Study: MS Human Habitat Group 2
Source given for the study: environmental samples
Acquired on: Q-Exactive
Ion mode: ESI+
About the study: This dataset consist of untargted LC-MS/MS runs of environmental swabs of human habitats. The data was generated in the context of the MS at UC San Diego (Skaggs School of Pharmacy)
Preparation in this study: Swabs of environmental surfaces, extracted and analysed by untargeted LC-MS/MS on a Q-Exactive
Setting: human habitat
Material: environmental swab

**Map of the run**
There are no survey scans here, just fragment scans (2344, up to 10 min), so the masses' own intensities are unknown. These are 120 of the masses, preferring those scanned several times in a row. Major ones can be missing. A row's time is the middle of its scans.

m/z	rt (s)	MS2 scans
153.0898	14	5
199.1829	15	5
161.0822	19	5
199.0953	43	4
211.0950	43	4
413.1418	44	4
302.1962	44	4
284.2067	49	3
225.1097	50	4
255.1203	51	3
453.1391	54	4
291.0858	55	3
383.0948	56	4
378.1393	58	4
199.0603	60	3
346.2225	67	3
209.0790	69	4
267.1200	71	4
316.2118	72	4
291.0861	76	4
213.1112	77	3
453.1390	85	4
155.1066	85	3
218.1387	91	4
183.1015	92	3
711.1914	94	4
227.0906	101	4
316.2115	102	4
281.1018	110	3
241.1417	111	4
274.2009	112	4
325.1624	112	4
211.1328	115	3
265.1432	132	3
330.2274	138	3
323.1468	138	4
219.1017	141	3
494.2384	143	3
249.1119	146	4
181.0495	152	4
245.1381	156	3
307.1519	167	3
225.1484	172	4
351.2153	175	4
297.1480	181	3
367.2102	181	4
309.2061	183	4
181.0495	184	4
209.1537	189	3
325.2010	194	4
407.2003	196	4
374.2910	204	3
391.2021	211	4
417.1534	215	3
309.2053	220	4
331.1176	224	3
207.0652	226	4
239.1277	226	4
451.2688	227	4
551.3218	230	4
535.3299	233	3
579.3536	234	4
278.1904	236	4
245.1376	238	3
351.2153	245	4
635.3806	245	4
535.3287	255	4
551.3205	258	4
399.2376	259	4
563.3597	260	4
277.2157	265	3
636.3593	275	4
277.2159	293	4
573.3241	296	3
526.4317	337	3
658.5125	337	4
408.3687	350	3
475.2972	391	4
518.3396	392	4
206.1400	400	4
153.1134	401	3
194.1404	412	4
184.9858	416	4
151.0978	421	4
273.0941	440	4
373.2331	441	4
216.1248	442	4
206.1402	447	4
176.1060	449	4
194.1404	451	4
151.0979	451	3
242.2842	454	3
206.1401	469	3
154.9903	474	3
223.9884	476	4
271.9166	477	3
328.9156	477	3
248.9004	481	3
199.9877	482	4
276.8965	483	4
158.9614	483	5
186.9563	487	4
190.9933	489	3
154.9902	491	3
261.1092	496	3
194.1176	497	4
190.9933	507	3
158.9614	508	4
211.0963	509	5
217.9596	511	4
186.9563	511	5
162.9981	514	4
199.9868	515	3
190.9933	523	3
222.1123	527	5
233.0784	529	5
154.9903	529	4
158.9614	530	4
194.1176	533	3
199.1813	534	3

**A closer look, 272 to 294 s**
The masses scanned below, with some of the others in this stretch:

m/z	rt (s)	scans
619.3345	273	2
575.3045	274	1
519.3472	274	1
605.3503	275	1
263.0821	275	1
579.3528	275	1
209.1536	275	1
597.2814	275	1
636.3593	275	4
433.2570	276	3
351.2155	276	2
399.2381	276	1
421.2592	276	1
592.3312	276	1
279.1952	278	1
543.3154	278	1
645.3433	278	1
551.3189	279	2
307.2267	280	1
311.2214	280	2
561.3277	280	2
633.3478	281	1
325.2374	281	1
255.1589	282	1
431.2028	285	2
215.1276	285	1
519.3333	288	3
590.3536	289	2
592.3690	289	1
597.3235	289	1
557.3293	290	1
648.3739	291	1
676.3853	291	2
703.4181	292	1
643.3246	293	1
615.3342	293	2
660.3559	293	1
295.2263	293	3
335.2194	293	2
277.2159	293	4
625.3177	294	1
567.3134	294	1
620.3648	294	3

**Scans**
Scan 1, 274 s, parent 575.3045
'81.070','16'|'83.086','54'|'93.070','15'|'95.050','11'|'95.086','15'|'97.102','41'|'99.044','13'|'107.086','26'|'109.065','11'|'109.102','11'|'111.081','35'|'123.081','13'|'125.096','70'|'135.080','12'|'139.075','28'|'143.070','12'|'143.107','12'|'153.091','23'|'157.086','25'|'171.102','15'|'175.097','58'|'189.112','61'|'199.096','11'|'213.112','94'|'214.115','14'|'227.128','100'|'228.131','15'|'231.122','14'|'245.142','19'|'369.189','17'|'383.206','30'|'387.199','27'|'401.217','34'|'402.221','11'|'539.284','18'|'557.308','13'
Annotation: Ion formula probably C28H47O12+.
Peak formulas, by exact mass: m/z 539.284 C28H43O10+ loss of 2 H2O | m/z 401.217 C20H33O8+ | m/z 383.206 C20H31O7+ | m/z 227.128 C12H19O4+ | m/z 213.112 C11H17O4+ | m/z 199.096 C10H15O4+ | m/z 189.112 C9H17O4+ | m/z 175.097 C8H15O4+ | m/z 171.102 C9H15O3+ | m/z 157.086 C8H13O3+ | m/z 153.091 C9H13O2+ | m/z 143.107 C8H15O2+ | m/z 143.070 C7H11O3+ | m/z 139.075 C8H11O2+ | m/z 111.081 C7H11O+ | m/z 109.102 C8H13+ | m/z 109.065 C7H9O+ | m/z 107.086 C8H11+ | m/z 99.044 C5H7O2+ | m/z 97.102 C7H13+ | m/z 95.086 C7H11+ | m/z 95.050 C6H7O+ | m/z 93.070 C7H9+ | m/z 83.086 C6H11+ | m/z 81.070 C6H9+

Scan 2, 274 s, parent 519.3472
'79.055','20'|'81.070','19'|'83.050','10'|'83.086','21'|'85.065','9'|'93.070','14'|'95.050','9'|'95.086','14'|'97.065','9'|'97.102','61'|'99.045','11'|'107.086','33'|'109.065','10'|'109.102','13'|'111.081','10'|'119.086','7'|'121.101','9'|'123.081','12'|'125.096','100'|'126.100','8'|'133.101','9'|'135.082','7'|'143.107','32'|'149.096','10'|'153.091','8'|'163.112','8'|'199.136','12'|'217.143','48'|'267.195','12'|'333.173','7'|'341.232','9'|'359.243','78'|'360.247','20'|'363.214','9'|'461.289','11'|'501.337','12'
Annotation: Precursor loses H2O to 501.337. By mass alone: 163.112 C11H15O+, 143.107 C8H15O2+, 119.086 C9H11+, 111.081 C7H11O+, 109.102 C8H13+, 109.065 C7H9O+, 107.086 C8H11+, 99.045 C5H7O2+, 97.102 C7H13+, 97.065 C6H9O+, 95.086 C7H11+, 95.050 C6H7O+, 93.070 C7H9+, 85.065 C5H9O+, 83.086 C6H11+, 83.050 C5H7O+, 81.070 C6H9+, 79.055 C6H7+. No confident formula. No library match.

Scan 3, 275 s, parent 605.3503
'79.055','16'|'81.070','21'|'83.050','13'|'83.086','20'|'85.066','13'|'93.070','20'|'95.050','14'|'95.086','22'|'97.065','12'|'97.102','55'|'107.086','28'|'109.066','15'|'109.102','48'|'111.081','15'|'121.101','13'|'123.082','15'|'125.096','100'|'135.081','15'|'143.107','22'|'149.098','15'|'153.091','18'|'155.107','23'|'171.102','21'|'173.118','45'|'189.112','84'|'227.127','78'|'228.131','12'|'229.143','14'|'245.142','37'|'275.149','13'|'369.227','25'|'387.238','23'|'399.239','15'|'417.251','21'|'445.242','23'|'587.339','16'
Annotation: Ion formula probably C30H53O12+. (p = 0.51).
Peak formulas, by exact mass: m/z 445.242 C22H37O9+ | m/z 399.239 C21H35O7+ | m/z 387.238 C20H35O7+ | m/z 369.227 C20H33O6+ | m/z 275.149 C13H23O6+ | m/z 229.143 C12H21O4+ | m/z 227.127 C12H19O4+ | m/z 189.112 C9H17O4+ | m/z 173.118 C9H17O3+ | m/z 171.102 C9H15O3+ | m/z 155.107 C9H15O2+ | m/z 153.091 C9H13O2+ | m/z 143.107 C8H15O2+ | m/z 111.081 C7H11O+ | m/z 109.102 C8H13+ | m/z 107.086 C8H11+ | m/z 97.102 C7H13+ | m/z 97.065 C6H9O+ | m/z 95.086 C7H11+ | m/z 95.050 C6H7O+ | m/z 93.070 C7H9+ | m/z 83.086 C6H11+ | m/z 83.050 C5H7O+ | m/z 81.070 C6H9+ | m/z 79.055 C6H7+

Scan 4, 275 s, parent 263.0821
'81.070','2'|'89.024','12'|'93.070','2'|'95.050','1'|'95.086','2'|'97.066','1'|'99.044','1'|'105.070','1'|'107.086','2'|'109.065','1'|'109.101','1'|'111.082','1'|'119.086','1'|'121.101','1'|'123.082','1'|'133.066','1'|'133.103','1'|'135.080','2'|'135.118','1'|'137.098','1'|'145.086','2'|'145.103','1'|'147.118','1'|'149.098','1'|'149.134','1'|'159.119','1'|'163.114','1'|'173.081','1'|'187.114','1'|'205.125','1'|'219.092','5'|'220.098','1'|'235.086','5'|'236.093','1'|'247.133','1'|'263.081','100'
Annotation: Precursor loses CO to 235.086, CO2 to 219.092. By mass alone: 119.086 C9H11+, 109.101 C8H13+, 109.065 C7H9O+, 107.086 C8H11+, 105.070 C8H9+, 99.044 C5H7O2+, 95.086 C7H11+, 93.070 C7H9+, 81.070 C6H9+. No confident formula. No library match.

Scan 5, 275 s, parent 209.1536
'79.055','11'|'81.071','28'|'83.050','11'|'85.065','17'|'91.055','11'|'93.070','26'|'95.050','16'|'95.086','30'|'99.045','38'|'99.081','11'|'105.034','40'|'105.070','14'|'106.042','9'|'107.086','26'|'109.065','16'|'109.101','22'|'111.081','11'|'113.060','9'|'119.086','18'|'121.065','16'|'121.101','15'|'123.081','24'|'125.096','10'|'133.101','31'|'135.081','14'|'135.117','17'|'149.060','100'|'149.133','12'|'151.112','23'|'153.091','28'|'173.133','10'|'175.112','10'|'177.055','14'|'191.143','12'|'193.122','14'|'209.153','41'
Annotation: Ion C13H21O2+, likely [M+H]+ of C13H20O2; structure open. (p = 0.82).
Peak formulas, by exact mass: m/z 209.153 C13H21O2+ precursor | m/z 193.122 C12H17O2+ loss of CH4 | m/z 191.143 C13H19O+ loss of H2O | m/z 175.112 C12H15O+ | m/z 173.133 C13H17+ loss of 2 H2O | m/z 153.091 C9H13O2+ loss of C4H8 | m/z 151.112 C10H15O+ loss of C3H6O | m/z 149.133 C11H17+ loss of C2H4O2 | m/z 135.117 C10H15+ loss of C3H6O2 | m/z 121.065 C8H9O+ loss of C5H12O | m/z 119.086 C9H11+ loss of C4H10O2 | m/z 113.060 C6H9O2+ loss of C7H12 | m/z 111.081 C7H11O+ loss of C6H10O | m/z 109.101 C8H13+ | m/z 109.065 C7H9O+ | m/z 107.086 C8H11+ | m/z 105.070 C8H9+ | m/z 105.034 C7H5O+ | m/z 99.081 C6H11O+ | m/z 99.045 C5H7O2+ | m/z 95.086 C7H11+ | m/z 95.050 C6H7O+ | m/z 93.070 C7H9+ | m/z 91.055 C7H7+ | m/z 85.065 C5H9O+ | m/z 83.050 C5H7O+ | m/z 81.071 C6H9+ | m/z 79.055 C6H7+
Candidates for C13H20O2 [M+H]+, with the chance of each: CC(=O)C=CC12OC1(C)CCCC2(C)C: 0.06 | CC1=CC(=O)CC(C)(C)C1C=CC(C)O: 0.06 | not listed: 0.88

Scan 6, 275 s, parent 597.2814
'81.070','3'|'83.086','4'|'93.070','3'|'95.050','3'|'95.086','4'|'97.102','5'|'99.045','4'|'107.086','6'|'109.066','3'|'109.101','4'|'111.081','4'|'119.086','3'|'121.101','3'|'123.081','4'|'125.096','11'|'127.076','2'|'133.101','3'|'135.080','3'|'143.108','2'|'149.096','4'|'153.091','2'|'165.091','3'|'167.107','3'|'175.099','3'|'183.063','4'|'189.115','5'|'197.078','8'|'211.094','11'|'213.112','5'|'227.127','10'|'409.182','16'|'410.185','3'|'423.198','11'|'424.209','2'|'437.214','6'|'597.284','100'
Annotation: By mass alone: 127.076 C7H11O2+, 119.086 C9H11+, 111.081 C7H11O+, 109.101 C8H13+, 107.086 C8H11+, 99.045 C5H7O2+, 97.102 C7H13+, 95.086 C7H11+, 95.050 C6H7O+, 93.070 C7H9+, 83.086 C6H11+, 81.070 C6H9+. No confident formula. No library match.

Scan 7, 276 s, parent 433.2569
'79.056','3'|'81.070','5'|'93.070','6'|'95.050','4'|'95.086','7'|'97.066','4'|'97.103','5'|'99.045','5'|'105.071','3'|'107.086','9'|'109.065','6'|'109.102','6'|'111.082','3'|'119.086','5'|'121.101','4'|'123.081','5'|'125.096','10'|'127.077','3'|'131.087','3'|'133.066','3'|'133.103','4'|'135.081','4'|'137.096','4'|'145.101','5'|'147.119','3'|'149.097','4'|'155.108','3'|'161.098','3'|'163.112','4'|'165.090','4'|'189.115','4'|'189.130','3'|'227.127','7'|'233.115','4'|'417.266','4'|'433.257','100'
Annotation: Ion formula probably C25H37O6+. A better scan would help confirm this. (p = 0.75).
Peak formulas, by exact mass: m/z 433.257 C25H37O6+ precursor | m/z 227.127 C12H19O4+ | m/z 165.090 C10H13O2+ | m/z 163.112 C11H15O+ | m/z 145.101 C11H13+ | m/z 137.096 C9H13O+ | m/z 119.086 C9H11+ | m/z 109.102 C8H13+ | m/z 109.065 C7H9O+ | m/z 107.086 C8H11+ | m/z 99.045 C5H7O2+ | m/z 95.086 C7H11+ | m/z 95.050 C6H7O+ | m/z 93.070 C7H9+ | m/z 81.070 C6H9+

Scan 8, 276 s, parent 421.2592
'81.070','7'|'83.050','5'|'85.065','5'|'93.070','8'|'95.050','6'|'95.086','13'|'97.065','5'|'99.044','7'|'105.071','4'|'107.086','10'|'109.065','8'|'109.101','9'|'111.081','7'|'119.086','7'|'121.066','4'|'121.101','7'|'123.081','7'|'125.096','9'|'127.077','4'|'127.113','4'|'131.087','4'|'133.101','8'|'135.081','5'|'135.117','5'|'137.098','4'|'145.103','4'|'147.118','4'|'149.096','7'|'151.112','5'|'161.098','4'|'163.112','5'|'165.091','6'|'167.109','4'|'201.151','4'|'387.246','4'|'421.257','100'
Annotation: Ion formula C24H37O6+; adduct and structure open. (p = 0.96).
Peak formulas, by exact mass: m/z 421.257 C24H37O6+ precursor | m/z 165.091 C10H13O2+ | m/z 163.112 C11H15O+ | m/z 151.112 C10H15O+ | m/z 135.117 C10H15+ | m/z 119.086 C9H11+ | m/z 111.081 C7H11O+ | m/z 109.101 C8H13+ | m/z 109.065 C7H9O+ | m/z 107.086 C8H11+ | m/z 99.044 C5H7O2+ | m/z 97.065 C6H9O+ | m/z 95.086 C7H11+ | m/z 95.050 C6H7O+ | m/z 93.070 C7H9+ | m/z 85.065 C5H9O+ | m/z 81.070 C6H9+

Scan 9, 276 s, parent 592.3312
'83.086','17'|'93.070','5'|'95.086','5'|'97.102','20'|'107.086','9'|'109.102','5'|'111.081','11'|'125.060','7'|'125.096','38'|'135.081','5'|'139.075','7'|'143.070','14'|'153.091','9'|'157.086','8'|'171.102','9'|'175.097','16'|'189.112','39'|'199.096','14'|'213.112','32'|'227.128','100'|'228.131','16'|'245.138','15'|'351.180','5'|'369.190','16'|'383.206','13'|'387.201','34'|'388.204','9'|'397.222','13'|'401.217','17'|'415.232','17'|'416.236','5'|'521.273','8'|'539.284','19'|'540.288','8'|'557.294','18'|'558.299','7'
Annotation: Ion formula probably C28H50NO12+.
Peak formulas, by exact mass: m/z 557.294 C28H45O11+ loss of H2O + NH3 | m/z 539.284 C28H43O10+ loss of 2 H2O + NH3 | m/z 521.273 C28H41O9+ | m/z 415.232 C21H35O8+ | m/z 401.217 C20H33O8+ | m/z 397.222 C21H33O7+ | m/z 387.201 C19H31O8+ | m/z 383.206 C20H31O7+ | m/z 369.190 C19H29O7+ | m/z 245.138 C12H21O5+ | m/z 227.128 C12H19O4+ | m/z 213.112 C11H17O4+ | m/z 199.096 C10H15O4+ | m/z 189.112 C9H17O4+ | m/z 175.097 C8H15O4+ | m/z 171.102 C9H15O3+ | m/z 157.086 C8H13O3+ | m/z 153.091 C9H13O2+ | m/z 143.070 C7H11O3+ | m/z 139.075 C8H11O2+ | m/z 125.060 C7H9O2+ | m/z 111.081 C7H11O+ | m/z 109.102 C8H13+ | m/z 107.086 C8H11+ | m/z 97.102 C7H13+ | m/z 95.086 C7H11+ | m/z 93.070 C7H9+ | m/z 83.086 C6H11+

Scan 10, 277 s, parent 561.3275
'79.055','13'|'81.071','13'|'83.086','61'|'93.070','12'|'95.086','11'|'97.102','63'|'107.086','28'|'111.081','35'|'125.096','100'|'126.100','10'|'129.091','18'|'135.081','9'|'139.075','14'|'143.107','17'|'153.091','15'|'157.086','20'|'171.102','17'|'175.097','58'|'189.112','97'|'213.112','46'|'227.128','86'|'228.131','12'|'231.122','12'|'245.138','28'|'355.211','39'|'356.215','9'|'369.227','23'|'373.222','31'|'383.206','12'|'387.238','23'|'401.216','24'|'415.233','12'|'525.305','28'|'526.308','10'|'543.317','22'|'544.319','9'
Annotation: Ion formula probably C28H49O11+.
Peak formulas, by exact mass: m/z 543.317 C28H47O10+ loss of H2O | m/z 525.305 C28H45O9+ loss of 2 H2O | m/z 415.233 C21H35O8+ | m/z 401.216 C20H33O8+ | m/z 387.238 C20H35O7+ | m/z 383.206 C20H31O7+ | m/z 373.222 C19H33O7+ | m/z 369.227 C20H33O6+ | m/z 355.211 C19H31O6+ | m/z 245.138 C12H21O5+ | m/z 231.122 C11H19O5+ | m/z 227.128 C12H19O4+ | m/z 213.112 C11H17O4+ | m/z 189.112 C9H17O4+ | m/z 175.097 C8H15O4+ | m/z 171.102 C9H15O3+ | m/z 157.086 C8H13O3+ | m/z 153.091 C9H13O2+ | m/z 143.107 C8H15O2+ | m/z 139.075 C8H11O2+ | m/z 129.091 C7H13O2+ | m/z 111.081 C7H11O+ | m/z 107.086 C8H11+ | m/z 97.102 C7H13+ | m/z 95.086 C7H11+ | m/z 93.070 C7H9+ | m/z 83.086 C6H11+ | m/z 81.071 C6H9+ | m/z 79.055 C6H7+

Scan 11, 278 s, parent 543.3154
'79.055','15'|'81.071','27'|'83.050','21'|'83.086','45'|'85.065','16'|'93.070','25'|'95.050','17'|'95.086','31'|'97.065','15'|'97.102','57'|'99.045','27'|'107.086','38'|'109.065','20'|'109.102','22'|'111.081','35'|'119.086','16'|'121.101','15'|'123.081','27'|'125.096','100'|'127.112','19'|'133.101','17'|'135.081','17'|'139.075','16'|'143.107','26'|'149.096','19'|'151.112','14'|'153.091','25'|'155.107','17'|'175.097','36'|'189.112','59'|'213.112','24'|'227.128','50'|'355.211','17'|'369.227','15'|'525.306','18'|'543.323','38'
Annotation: Ion formula probably C28H47O10+. (p = 0.88).
Peak formulas, by exact mass: m/z 525.306 C28H45O9+ loss of H2O | m/z 369.227 C20H33O6+ | m/z 355.211 C19H31O6+ | m/z 227.128 C12H19O4+ | m/z 213.112 C11H17O4+ | m/z 189.112 C9H17O4+ | m/z 175.097 C8H15O4+ | m/z 155.107 C9H15O2+ | m/z 153.091 C9H13O2+ | m/z 151.112 C10H15O+ | m/z 143.107 C8H15O2+ | m/z 139.075 C8H11O2+ | m/z 127.112 C8H15O+ | m/z 119.086 C9H11+ | m/z 111.081 C7H11O+ | m/z 109.102 C8H13+ | m/z 109.065 C7H9O+ | m/z 107.086 C8H11+ | m/z 99.045 C5H7O2+ | m/z 97.102 C7H13+ | m/z 97.065 C6H9O+ | m/z 95.086 C7H11+ | m/z 95.050 C6H7O+ | m/z 93.070 C7H9+ | m/z 85.065 C5H9O+ | m/z 83.086 C6H11+ | m/z 83.050 C5H7O+ | m/z 81.071 C6H9+ | m/z 79.055 C6H7+

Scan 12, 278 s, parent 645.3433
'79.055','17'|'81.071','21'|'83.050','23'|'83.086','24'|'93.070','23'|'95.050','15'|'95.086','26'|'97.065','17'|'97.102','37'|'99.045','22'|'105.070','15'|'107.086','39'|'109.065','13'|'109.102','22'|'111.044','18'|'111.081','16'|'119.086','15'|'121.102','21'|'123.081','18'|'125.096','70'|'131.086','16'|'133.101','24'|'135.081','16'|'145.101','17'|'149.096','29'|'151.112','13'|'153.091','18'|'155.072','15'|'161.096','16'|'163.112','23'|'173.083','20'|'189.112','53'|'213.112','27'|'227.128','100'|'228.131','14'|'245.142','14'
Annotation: By mass alone: 163.112 C11H15O+, 151.112 C10H15O+, 145.101 C11H13+, 131.086 C10H11+, 119.086 C9H11+, 111.081 C7H11O+, 111.044 C6H7O2+, 109.102 C8H13+, 109.065 C7H9O+, 107.086 C8H11+, 105.070 C8H9+, 99.045 C5H7O2+, 97.102 C7H13+, 97.065 C6H9O+, 95.086 C7H11+, 95.050 C6H7O+, 93.070 C7H9+, 83.086 C6H11+, 83.050 C5H7O+, 81.071 C6H9+, 79.055 C6H7+. Ranked ion formulas (unconfirmed): C39H49O8+ 0.13. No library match.

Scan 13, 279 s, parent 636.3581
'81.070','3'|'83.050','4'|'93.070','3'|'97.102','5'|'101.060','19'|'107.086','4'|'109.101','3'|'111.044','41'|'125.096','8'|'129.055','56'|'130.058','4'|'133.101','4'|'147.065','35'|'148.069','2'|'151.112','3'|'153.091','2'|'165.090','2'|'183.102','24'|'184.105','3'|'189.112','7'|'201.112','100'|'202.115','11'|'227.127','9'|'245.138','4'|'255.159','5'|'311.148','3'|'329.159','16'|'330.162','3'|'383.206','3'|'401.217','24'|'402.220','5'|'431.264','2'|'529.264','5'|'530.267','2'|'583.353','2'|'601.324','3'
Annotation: Ion C30H54NO13+, likely [M+NH4]+ of C30H50O13; structure open. (p = 0.93).
Peak formulas, by exact mass: m/z 401.217 C20H33O8+ | m/z 329.159 C16H25O7+ | m/z 255.159 C14H23O4+ | m/z 227.127 C12H19O4+ | m/z 201.112 C10H17O4+ | m/z 189.112 C9H17O4+ | m/z 183.102 C10H15O3+ | m/z 147.065 C6H11O4+ | m/z 129.055 C6H9O3+ | m/z 111.044 C6H7O2+ | m/z 101.060 C5H9O2+ | m/z 97.102 C7H13+ | m/z 83.050 C5H7O+
Candidates for C30H50O13 [M+NH4]+, with the chance of each: O=C(O)CCCCC(=O)OCCCCOC(=O)CCCCC(=O)OCCCCOC(=O)CCCCC(=O)OCCCCO (in silico): 0.19 | not listed: 0.81

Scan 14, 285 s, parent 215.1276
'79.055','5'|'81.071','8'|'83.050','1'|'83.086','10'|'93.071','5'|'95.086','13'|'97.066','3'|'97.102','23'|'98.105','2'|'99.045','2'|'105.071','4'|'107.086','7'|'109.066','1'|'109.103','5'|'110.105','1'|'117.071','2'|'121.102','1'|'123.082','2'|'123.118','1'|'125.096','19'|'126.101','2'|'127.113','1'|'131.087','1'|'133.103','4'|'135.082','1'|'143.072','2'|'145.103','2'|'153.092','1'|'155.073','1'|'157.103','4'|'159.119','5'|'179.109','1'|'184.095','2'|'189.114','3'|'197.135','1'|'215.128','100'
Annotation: Ion formula C11H19O4+; adduct and structure open. A better scan would help confirm this. (p = 0.98).
Peak formulas, by exact mass: m/z 215.128 C11H19O4+ precursor | m/z 153.092 C9H13O2+ loss of C2H6O2 | m/z 131.087 C10H11+ | m/z 123.118 C9H15+ loss of C2H4O4 | m/z 107.086 C8H11+ | m/z 97.102 C7H13+ | m/z 97.066 C6H9O+ | m/z 95.086 C7H11+ | m/z 83.086 C6H11+ | m/z 83.050 C5H7O+ | m/z 81.071 C6H9+
Candidates, with the chance of each: Ethylene azelate, O=C1CCCCCCCC(=O)OCCO1 as [M+H]+: 0.46 | 9-(2-hydroxyethoxy)-9-oxononanoic acid, O=C(O)CCCCCCCC(=O)OCCO as [M+H-H2O]+ (in silico): 0.05 | not listed: 0.49

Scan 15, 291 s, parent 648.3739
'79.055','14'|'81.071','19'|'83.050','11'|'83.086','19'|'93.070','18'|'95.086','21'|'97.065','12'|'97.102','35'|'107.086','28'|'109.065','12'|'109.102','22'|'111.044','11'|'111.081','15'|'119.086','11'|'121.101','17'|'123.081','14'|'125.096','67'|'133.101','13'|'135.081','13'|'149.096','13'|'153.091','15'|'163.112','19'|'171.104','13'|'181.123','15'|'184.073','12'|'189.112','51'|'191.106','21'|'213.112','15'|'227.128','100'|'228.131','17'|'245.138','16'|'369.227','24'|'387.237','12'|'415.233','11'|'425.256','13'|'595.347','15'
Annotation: Ranked ion formulas (unconfirmed): C35H54NO10+ 0.68. If C35H54NO10+: assigned ions: 595.347 C32H51O10+, 415.233 C21H35O8+, 387.237 C20H35O7+, 369.227 C20H33O6+, 245.138 C12H21O5+, 227.128 C12H19O4+, 213.112 C11H17O4+, 189.112 C9H17O4+, 181.123 C11H17O2+, 163.112 C11H15O+, 153.091 C9H13O2+, 119.086 C9H11+, 111.081 C7H11O+, 111.044 C6H7O2+, 109.102 C8H13+, 109.065 C7H9O+, 107.086 C8H11+, 97.102 C7H13+, 97.065 C6H9O+, 95.086 C7H11+, 93.070 C7H9+, 83.086 C6H11+, 83.050 C5H7O+, 81.071 C6H9+, 79.055 C6H7+. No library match.

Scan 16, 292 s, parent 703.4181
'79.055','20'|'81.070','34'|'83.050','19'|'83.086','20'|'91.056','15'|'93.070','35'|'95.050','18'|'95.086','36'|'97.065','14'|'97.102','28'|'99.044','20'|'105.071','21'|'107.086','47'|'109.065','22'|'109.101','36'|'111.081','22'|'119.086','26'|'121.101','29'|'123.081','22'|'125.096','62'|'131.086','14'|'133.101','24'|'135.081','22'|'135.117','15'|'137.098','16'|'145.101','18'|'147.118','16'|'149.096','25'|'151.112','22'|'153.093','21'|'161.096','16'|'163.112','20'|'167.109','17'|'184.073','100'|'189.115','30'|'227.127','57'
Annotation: By mass alone: 163.112 C11H15O+, 151.112 C10H15O+, 147.118 C11H15+, 145.101 C11H13+, 135.117 C10H15+, 131.086 C10H11+, 119.086 C9H11+, 111.081 C7H11O+, 109.101 C8H13+, 109.065 C7H9O+, 107.086 C8H11+, 105.071 C8H9+, 99.044 C5H7O2+, 97.102 C7H13+, 97.065 C6H9O+, 95.086 C7H11+, 95.050 C6H7O+, 93.070 C7H9+, 83.086 C6H11+, 83.050 C5H7O+, 81.070 C6H9+, 79.055 C6H7+. No confident formula. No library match.

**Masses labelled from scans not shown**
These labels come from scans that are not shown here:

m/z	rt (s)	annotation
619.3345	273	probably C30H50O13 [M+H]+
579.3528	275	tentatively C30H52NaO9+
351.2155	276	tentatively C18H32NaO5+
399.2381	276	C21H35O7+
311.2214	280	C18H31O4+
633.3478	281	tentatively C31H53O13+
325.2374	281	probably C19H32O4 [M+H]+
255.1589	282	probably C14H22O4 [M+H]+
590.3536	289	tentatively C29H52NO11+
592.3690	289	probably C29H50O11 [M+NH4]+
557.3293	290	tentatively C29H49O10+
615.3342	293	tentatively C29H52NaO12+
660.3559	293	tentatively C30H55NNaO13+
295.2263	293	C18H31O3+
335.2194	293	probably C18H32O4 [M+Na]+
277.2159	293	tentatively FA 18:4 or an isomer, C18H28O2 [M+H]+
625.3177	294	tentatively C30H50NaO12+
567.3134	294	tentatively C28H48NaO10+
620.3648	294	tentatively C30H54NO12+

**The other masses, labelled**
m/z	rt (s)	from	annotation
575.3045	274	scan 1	tentatively C28H47O12+
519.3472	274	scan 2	unknown
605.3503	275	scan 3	tentatively C30H53O12+
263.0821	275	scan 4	unknown
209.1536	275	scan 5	probably C13H20O2 [M+H]+
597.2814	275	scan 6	unknown
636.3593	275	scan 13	probably C30H50O13 [M+NH4]+
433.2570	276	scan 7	tentatively C25H37O6+
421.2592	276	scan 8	C24H37O6+
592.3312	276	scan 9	tentatively C28H50NO12+
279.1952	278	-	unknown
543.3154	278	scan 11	tentatively C28H47O10+
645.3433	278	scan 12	unknown
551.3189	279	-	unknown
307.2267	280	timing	probably [M+H-H2O]+ of the molecule that gives 325.2374 (C19H32O4)
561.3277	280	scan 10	tentatively C28H49O11+
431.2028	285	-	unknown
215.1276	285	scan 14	probably C11H19O4+
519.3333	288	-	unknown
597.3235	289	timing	probably [M+Na]+ of the molecule that gives 592.3690 (C29H50O11)
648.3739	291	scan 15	unknown
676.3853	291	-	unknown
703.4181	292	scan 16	unknown
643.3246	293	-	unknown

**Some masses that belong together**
- At 281 s, 2 masses probably come from one molecule, C19H32O4: 325.2374 [M+H]+ and 307.2267 [M+H-H2O]+.
- At 289 s, 2 masses probably come from one molecule, C29H50O11: 592.3690 [M+NH4]+ and 597.3235 [M+Na]+.